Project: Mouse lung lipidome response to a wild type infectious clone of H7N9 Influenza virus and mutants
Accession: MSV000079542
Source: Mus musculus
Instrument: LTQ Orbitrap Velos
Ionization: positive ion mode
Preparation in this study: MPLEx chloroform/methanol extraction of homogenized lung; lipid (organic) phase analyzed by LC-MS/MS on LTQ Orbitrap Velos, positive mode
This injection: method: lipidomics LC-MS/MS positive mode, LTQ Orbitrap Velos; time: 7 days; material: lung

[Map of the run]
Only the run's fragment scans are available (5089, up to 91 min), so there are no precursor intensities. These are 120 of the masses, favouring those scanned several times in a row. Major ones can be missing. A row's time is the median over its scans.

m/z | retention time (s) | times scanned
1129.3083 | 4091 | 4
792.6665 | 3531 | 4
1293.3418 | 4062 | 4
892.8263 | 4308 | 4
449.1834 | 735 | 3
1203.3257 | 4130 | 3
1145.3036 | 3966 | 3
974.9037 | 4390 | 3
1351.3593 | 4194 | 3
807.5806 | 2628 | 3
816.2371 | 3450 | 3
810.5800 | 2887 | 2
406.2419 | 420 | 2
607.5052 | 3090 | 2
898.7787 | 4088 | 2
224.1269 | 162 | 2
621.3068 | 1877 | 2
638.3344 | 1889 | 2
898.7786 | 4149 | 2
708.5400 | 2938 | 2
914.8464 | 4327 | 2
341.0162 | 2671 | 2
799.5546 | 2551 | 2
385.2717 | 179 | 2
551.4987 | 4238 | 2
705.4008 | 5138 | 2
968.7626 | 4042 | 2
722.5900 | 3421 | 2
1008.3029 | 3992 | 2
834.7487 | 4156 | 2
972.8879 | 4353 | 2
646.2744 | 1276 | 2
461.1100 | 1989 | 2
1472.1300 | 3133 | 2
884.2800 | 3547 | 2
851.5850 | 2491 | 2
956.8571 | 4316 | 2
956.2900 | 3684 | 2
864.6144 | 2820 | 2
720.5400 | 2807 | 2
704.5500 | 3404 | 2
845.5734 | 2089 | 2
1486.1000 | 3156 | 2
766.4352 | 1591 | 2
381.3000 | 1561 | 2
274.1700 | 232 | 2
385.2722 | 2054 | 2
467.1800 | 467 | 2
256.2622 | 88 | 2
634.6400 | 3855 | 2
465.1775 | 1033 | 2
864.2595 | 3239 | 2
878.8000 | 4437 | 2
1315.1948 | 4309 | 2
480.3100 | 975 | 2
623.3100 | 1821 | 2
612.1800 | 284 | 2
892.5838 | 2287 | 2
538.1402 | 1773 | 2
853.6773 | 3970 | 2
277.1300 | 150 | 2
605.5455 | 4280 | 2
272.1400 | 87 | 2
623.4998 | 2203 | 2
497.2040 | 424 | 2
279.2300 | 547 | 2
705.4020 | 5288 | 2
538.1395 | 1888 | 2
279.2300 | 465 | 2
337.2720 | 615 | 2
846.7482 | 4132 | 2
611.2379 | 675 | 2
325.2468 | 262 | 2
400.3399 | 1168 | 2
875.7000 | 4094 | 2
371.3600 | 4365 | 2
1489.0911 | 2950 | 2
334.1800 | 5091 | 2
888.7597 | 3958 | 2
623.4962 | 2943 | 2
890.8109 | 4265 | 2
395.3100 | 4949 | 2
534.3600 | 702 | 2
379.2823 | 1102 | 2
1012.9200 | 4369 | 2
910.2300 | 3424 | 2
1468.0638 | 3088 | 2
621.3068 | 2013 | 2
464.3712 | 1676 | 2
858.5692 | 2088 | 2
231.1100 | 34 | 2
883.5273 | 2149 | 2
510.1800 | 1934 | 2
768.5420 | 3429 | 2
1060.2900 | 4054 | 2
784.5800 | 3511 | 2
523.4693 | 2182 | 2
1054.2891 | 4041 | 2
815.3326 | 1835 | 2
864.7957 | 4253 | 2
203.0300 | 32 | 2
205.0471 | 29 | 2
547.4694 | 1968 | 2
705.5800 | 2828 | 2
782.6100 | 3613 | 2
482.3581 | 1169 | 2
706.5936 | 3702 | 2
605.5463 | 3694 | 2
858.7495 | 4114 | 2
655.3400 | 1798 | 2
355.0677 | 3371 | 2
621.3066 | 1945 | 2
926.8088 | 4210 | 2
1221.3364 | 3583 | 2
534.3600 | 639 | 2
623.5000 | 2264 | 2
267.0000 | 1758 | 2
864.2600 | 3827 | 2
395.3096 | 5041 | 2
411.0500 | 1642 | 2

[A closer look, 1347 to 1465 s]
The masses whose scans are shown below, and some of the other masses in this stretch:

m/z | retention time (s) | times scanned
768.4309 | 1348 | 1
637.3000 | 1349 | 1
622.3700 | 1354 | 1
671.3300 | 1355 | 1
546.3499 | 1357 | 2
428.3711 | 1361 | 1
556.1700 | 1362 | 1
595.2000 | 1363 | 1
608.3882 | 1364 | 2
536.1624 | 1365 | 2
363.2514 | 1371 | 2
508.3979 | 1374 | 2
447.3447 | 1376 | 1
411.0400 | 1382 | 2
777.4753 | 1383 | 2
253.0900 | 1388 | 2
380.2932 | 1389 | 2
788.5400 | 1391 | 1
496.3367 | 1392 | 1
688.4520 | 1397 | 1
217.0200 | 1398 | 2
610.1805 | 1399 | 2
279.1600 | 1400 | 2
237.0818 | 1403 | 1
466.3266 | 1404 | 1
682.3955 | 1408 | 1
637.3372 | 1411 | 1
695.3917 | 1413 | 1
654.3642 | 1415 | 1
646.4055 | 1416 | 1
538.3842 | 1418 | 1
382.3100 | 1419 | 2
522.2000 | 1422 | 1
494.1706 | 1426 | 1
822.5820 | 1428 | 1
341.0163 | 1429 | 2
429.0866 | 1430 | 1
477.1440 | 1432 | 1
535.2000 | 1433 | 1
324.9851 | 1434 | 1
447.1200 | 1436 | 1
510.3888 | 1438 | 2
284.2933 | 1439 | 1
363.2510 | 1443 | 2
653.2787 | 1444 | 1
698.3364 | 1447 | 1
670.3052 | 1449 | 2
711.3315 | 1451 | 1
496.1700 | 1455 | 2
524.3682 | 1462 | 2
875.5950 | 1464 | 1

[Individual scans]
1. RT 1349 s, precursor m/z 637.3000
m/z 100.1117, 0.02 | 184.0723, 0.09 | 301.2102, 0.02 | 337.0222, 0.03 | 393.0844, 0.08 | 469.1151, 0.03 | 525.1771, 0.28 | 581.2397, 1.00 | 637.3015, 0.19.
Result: [M+H]+ of C33H50O8P2; best candidate, uncertain: CC(C)(C)c1ccc(OP2(=O)OCC3(CO2)COP(=O)(Oc2ccc(C(C)(C)C)cc2C(C)(C)C)OC3)c(C(C)(C)C)c1. This scan alone may not settle the call. Estimated probability 0.53.
Peak assignments: 393.0844 C15H23O8P2+; 525.1771 C25H35O8P2+; 581.2397 C29H43O8P2+ (loss of C4H8); 637.3015 precursor
Candidates for C33H50O8P2 [M+H]+, with the chance of each: CC(C)(C)c1ccc(OP2(=O)OCC3(CO2)COP(=O)(Oc2ccc(C(C)(C)C)cc2C(C)(C)C)OC3)c(C(C)(C)C)c1, p=53%; other, p=47%

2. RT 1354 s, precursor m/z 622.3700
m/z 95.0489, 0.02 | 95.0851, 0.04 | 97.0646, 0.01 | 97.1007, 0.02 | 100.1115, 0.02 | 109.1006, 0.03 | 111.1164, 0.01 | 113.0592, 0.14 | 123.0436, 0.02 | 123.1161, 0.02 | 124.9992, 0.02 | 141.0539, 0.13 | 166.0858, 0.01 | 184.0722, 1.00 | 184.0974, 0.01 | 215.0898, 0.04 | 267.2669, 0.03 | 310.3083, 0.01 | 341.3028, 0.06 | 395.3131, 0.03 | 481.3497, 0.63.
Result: Ion formula C30H57NO10P+; adduct and structure open. Estimated probability 0.99.
Peak assignments: 95.0851 C7H11+; 113.0592 C6H9O2+; 141.0539 C7H9O3+; 184.0722 C5H15NO4P+; 215.0898 C10H15O5+; 341.3028 C21H41O3+; 481.3497 C28H49O6+

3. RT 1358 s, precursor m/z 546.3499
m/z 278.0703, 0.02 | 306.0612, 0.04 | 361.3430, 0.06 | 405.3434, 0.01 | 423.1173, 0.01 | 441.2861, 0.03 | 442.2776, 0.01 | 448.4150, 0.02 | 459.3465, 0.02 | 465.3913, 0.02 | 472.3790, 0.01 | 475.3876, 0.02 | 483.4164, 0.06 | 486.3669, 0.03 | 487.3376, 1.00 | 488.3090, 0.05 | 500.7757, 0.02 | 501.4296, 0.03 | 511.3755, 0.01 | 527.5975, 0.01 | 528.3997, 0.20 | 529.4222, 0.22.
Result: Ion formula probably C26H54NNaO7P+. Estimated probability 0.57.

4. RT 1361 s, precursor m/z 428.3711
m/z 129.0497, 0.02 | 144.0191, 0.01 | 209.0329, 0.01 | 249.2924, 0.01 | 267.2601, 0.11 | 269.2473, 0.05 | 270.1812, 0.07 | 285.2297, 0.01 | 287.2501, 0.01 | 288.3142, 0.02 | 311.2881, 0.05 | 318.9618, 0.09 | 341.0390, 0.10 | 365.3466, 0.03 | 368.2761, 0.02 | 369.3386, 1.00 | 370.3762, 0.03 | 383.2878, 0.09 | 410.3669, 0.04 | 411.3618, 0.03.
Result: Ion formula probably C25H50NO4+.

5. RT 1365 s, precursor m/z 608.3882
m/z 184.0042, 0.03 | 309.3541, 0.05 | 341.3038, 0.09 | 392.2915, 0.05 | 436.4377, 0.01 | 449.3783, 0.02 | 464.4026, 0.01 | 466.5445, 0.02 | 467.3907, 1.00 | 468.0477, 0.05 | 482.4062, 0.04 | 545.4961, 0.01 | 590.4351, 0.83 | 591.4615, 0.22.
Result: Ion formula probably C30H59NO9P+. This scan alone may not settle the call. Much of the strong signal is not assigned to this ion.

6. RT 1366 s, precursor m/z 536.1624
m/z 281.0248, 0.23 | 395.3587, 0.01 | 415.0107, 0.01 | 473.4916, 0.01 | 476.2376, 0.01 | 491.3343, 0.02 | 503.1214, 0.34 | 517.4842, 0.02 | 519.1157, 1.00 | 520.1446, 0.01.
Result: Reads as siloxane background ion. This scan alone may not settle the call. Estimated probability 0.93.

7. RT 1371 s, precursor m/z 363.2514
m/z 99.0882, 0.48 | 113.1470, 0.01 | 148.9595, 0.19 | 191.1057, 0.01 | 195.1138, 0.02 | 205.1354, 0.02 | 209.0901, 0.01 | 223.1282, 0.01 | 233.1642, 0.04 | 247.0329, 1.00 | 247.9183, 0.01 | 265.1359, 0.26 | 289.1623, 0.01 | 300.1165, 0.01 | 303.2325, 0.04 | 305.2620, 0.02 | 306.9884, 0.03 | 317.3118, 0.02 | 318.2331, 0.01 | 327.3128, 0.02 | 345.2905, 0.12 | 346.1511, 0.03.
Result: Ion formula C22H35O4+; adduct and structure open. This scan alone may not settle the call. Much of the strong signal is not assigned to this ion.

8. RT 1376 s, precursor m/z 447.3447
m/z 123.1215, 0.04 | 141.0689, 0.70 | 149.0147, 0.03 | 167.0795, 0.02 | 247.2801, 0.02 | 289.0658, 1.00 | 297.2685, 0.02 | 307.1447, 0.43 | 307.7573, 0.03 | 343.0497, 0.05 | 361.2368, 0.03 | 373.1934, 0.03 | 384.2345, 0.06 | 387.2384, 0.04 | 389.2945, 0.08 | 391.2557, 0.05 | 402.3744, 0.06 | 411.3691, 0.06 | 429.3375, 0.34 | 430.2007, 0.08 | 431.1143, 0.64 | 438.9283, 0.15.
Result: Ion formula probably C28H47O4+. Much of the strong signal is not assigned to this ion.

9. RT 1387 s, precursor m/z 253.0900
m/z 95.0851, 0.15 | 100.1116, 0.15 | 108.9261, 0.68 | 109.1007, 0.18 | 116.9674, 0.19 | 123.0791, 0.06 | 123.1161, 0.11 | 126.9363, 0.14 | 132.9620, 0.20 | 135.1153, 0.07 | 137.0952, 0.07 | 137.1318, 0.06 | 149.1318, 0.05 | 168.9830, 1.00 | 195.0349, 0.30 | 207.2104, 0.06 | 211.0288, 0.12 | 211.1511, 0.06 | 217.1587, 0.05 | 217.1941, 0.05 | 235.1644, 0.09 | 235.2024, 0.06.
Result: Fragments with one fitting formula: 149.1318 C11H17+, 123.1161 C9H15+, 109.1007 C8H13+, 95.0851 C7H11+. No confident formula. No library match.

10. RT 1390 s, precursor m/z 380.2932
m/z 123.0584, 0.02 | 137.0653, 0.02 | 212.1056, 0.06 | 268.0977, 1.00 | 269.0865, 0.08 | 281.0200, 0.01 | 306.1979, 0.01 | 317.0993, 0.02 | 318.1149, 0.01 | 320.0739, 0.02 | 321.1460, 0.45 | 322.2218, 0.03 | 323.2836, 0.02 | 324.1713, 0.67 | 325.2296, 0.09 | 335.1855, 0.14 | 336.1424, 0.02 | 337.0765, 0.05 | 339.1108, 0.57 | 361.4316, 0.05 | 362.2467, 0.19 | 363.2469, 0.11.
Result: Ion formula C26H38NO+; adduct and structure open. This scan alone may not settle the call. Much of the strong signal is not assigned to this ion.

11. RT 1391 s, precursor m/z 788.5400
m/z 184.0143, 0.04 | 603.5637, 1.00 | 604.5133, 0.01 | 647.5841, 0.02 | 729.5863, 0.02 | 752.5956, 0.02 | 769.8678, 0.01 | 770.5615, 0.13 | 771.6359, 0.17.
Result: Ion formula probably C42H79NO10P+. This scan alone may not settle the call.

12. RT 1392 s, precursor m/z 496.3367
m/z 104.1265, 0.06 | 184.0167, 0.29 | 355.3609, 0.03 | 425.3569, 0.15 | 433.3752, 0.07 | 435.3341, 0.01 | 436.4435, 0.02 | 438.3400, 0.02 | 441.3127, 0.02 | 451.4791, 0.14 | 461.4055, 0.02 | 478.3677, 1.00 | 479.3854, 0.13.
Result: Ion formula probably C24H51NO7P+. This scan alone may not settle the call. Much of the strong signal is not assigned to this ion.

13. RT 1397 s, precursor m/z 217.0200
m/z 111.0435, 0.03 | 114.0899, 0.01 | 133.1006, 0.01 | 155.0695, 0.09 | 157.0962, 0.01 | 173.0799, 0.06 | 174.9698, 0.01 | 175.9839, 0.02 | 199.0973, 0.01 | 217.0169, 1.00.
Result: No confident formula. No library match.

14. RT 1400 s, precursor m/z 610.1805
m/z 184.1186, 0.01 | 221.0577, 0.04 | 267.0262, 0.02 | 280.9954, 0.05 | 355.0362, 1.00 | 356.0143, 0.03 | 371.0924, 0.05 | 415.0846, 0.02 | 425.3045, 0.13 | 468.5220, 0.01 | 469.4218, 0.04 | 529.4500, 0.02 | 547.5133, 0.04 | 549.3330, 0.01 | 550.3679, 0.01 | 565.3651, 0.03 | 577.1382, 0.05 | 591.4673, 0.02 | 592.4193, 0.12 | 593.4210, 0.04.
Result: Reads as siloxane background ion. This scan alone may not settle the call. Estimated probability 0.93.

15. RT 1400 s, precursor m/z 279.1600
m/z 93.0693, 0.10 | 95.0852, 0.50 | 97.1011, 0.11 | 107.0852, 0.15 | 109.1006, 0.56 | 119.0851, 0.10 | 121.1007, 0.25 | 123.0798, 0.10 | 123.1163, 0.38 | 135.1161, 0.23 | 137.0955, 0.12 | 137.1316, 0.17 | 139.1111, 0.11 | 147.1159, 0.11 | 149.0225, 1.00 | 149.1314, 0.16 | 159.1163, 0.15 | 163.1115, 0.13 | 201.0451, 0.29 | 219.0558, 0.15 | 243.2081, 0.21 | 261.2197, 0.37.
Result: Fragments with one fitting formula: 163.1115 C11H15O+, 159.1163 C12H15+, 149.1314 C11H17+, 147.1159 C11H15+, 139.1111 C9H15O+, 137.1316 C10H17+, 137.0955 C9H13O+, 135.1161 C10H15+, 123.1163 C9H15+, 123.0798 C8H11O+, 121.1007 C9H13+, 119.0851 C9H11+, 109.1006 C8H13+, 107.0852 C8H11+, 97.1011 C7H13+, 95.0852 C7H11+, 93.0693 C7H9+. Formula candidates: C13H27O4S+ 0.46. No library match.

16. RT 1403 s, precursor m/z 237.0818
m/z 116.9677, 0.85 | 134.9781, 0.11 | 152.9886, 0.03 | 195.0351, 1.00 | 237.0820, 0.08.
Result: Reads as inorganic or metal-containing ion. Estimated probability 0.93.

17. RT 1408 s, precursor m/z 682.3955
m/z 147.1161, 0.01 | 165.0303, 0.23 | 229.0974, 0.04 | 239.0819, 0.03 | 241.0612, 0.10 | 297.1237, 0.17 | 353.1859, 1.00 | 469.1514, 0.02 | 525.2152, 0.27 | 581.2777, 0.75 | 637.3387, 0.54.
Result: Mass differences fit C2H7N to 637.3387. No confident formula. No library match.

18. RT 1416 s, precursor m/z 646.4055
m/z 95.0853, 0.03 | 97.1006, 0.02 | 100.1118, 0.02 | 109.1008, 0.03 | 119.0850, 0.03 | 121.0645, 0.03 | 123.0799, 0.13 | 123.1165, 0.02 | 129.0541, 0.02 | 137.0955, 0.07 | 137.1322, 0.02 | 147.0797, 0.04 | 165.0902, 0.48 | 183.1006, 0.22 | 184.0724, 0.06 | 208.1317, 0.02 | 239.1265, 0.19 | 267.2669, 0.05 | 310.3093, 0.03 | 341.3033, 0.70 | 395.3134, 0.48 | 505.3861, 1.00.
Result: Ion formula probably C33H61NO9P+. Estimated probability 0.77.
Peak assignments: 123.0799 C8H11O+; 137.0955 C9H13O+; 165.0902 C10H13O2+; 183.1006 C10H15O3+; 184.0724 C5H15NO4P+; 239.1265 C13H19O4+; 267.2669 C18H35O+; 341.3033 C21H41O3+; 395.3134 C24H43O4+; 505.3861 C31H53O5+

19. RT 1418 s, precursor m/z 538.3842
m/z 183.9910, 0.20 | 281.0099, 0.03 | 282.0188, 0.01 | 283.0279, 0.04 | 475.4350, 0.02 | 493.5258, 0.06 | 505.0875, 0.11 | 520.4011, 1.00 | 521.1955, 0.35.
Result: Ion formula C27H57NO7P+; adduct and structure open. This scan alone may not settle the call. Much of the strong signal is not assigned to this ion.

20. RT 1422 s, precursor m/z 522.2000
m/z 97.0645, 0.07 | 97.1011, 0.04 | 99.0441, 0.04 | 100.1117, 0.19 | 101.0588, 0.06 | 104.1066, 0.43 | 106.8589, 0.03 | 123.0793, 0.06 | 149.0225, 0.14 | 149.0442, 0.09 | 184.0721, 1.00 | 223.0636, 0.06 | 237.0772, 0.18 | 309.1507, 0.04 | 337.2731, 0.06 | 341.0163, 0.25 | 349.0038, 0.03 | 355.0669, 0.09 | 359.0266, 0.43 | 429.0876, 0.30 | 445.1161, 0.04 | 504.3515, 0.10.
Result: Fragments with one fitting formula: 104.1066 C5H14NO+, 100.1117 C6H14N+, 97.0645 C6H9O+. Often a marker: 104.1066 (choline); isomers are possible. No confident formula. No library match.

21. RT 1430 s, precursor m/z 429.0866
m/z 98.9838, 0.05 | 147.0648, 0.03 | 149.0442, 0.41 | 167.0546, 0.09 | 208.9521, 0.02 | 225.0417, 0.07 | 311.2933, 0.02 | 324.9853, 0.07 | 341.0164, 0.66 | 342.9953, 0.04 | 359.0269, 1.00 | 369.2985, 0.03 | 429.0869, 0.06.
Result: Reads as siloxane background ion. Estimated probability 0.95.

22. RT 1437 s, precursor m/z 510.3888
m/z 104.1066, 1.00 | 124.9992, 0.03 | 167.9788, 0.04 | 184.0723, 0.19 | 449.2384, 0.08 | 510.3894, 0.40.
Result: Probably LPC O-18:0, C26H56NO6P, as [M+H]+. Estimated probability 0.74.
Peak assignments: 104.1066 C5H14NO+; 184.0723 C5H15NO4P+; 510.3894 precursor

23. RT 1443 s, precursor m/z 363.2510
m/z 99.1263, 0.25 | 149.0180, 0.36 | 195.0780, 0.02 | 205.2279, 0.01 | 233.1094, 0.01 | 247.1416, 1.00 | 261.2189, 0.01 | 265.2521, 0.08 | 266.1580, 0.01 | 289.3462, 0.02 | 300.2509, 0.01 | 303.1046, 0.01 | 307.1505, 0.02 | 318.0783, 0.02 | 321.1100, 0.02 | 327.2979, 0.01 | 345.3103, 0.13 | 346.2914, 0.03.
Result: Ion formula C22H35O4+; adduct and structure open. This scan alone may not settle the call. Much of the strong signal is not assigned to this ion.

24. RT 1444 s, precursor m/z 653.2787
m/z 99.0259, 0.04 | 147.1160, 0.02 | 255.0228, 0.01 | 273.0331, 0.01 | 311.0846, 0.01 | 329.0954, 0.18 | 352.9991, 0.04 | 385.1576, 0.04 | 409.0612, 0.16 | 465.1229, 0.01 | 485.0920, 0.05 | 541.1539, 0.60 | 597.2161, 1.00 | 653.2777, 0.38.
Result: Mass differences fit C4H8 to 597.2161. Formula candidates: C29H49O14S+ 0.31; C36H42N2NaO8+ 0.09. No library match.

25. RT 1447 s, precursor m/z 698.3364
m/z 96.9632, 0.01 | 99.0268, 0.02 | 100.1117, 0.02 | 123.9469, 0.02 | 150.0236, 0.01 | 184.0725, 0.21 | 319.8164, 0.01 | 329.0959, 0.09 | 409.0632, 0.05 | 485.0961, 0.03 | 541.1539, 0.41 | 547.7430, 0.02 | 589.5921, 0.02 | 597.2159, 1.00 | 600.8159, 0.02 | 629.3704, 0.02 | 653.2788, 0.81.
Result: Mass differences fit C2H7N to 653.2788. Formula candidates: C38H49N3NaO8+ 0.12. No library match.

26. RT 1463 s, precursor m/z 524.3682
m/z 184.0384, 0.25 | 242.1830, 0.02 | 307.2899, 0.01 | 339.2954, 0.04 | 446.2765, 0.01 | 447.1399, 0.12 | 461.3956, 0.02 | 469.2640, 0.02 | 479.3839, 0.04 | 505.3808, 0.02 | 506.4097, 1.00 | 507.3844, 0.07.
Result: Ion formula C26H55NO7P+; adduct and structure open. This scan alone may not settle the call. Much of the strong signal is not assigned to this ion.

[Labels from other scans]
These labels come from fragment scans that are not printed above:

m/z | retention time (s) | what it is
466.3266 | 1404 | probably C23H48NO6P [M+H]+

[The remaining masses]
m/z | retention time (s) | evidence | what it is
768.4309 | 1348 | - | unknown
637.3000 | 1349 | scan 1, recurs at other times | tentatively CC(C)(C)c1ccc(OP2(=O)OCC3(CO2)COP(=O)(Oc2ccc(C(C)(C)C)cc2C(C)(C)C)OC3)c(C(C)(C)C)c1, C33H50O8P2 [M+H]+, usually a lab contaminant (perhaps background, or a peak's tail)
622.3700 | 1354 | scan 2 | C30H57NO10P+
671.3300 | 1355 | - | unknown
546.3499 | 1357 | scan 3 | tentatively C26H54NNaO7P+
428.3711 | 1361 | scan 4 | tentatively C25H50NO4+
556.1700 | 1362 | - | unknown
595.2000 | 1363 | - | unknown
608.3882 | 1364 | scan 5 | tentatively C30H59NO9P+ (the spectrum may be mixed)
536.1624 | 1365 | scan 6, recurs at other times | probably a siloxane background ion (perhaps background, or a peak's tail)
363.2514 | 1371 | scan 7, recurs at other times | probably C22H35O4+ (the spectrum may be mixed) (perhaps background, or a peak's tail)
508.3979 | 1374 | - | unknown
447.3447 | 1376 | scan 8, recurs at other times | tentatively C28H47O4+ (the spectrum may be mixed) (perhaps background, or a peak's tail)
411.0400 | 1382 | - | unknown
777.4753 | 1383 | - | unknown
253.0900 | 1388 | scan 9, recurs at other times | unknown (perhaps background, or a peak's tail)
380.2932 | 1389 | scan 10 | probably C26H38NO+ (the spectrum may be mixed)
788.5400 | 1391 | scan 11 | tentatively C42H79NO10P+
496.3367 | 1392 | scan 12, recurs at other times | tentatively C24H51NO7P+ (the spectrum may be mixed) (perhaps background, or a peak's tail)
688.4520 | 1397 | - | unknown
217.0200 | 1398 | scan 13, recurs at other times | unknown (perhaps background, or a peak's tail)
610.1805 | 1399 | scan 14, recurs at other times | probably a siloxane background ion (perhaps background, or a peak's tail)
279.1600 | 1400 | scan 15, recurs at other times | unknown (perhaps background, or a peak's tail)
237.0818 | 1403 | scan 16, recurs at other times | probably an inorganic or metal-containing ion (perhaps background, or a peak's tail)
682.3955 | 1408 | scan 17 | unknown
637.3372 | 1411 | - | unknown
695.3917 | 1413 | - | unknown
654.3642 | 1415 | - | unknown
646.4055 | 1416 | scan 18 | tentatively C33H61NO9P+
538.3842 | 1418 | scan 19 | probably C27H57NO7P+ (the spectrum may be mixed)
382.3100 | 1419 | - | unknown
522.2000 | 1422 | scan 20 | unknown
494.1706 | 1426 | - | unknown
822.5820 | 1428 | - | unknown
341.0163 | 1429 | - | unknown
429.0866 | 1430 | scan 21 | probably a siloxane background ion
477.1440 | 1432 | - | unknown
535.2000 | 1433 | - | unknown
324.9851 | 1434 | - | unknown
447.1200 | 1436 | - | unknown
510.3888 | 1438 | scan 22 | likely LPC O-18:0, C26H56NO6P [M+H]+
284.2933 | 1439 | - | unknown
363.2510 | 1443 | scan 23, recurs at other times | probably C22H35O4+ (the spectrum may be mixed) (perhaps background, or a peak's tail)
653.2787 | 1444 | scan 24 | unknown
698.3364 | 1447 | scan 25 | unknown
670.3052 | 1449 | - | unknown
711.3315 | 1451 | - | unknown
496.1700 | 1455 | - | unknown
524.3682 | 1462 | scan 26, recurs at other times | probably C26H55NO7P+ (the spectrum may be mixed) (perhaps background, or a peak's tail)
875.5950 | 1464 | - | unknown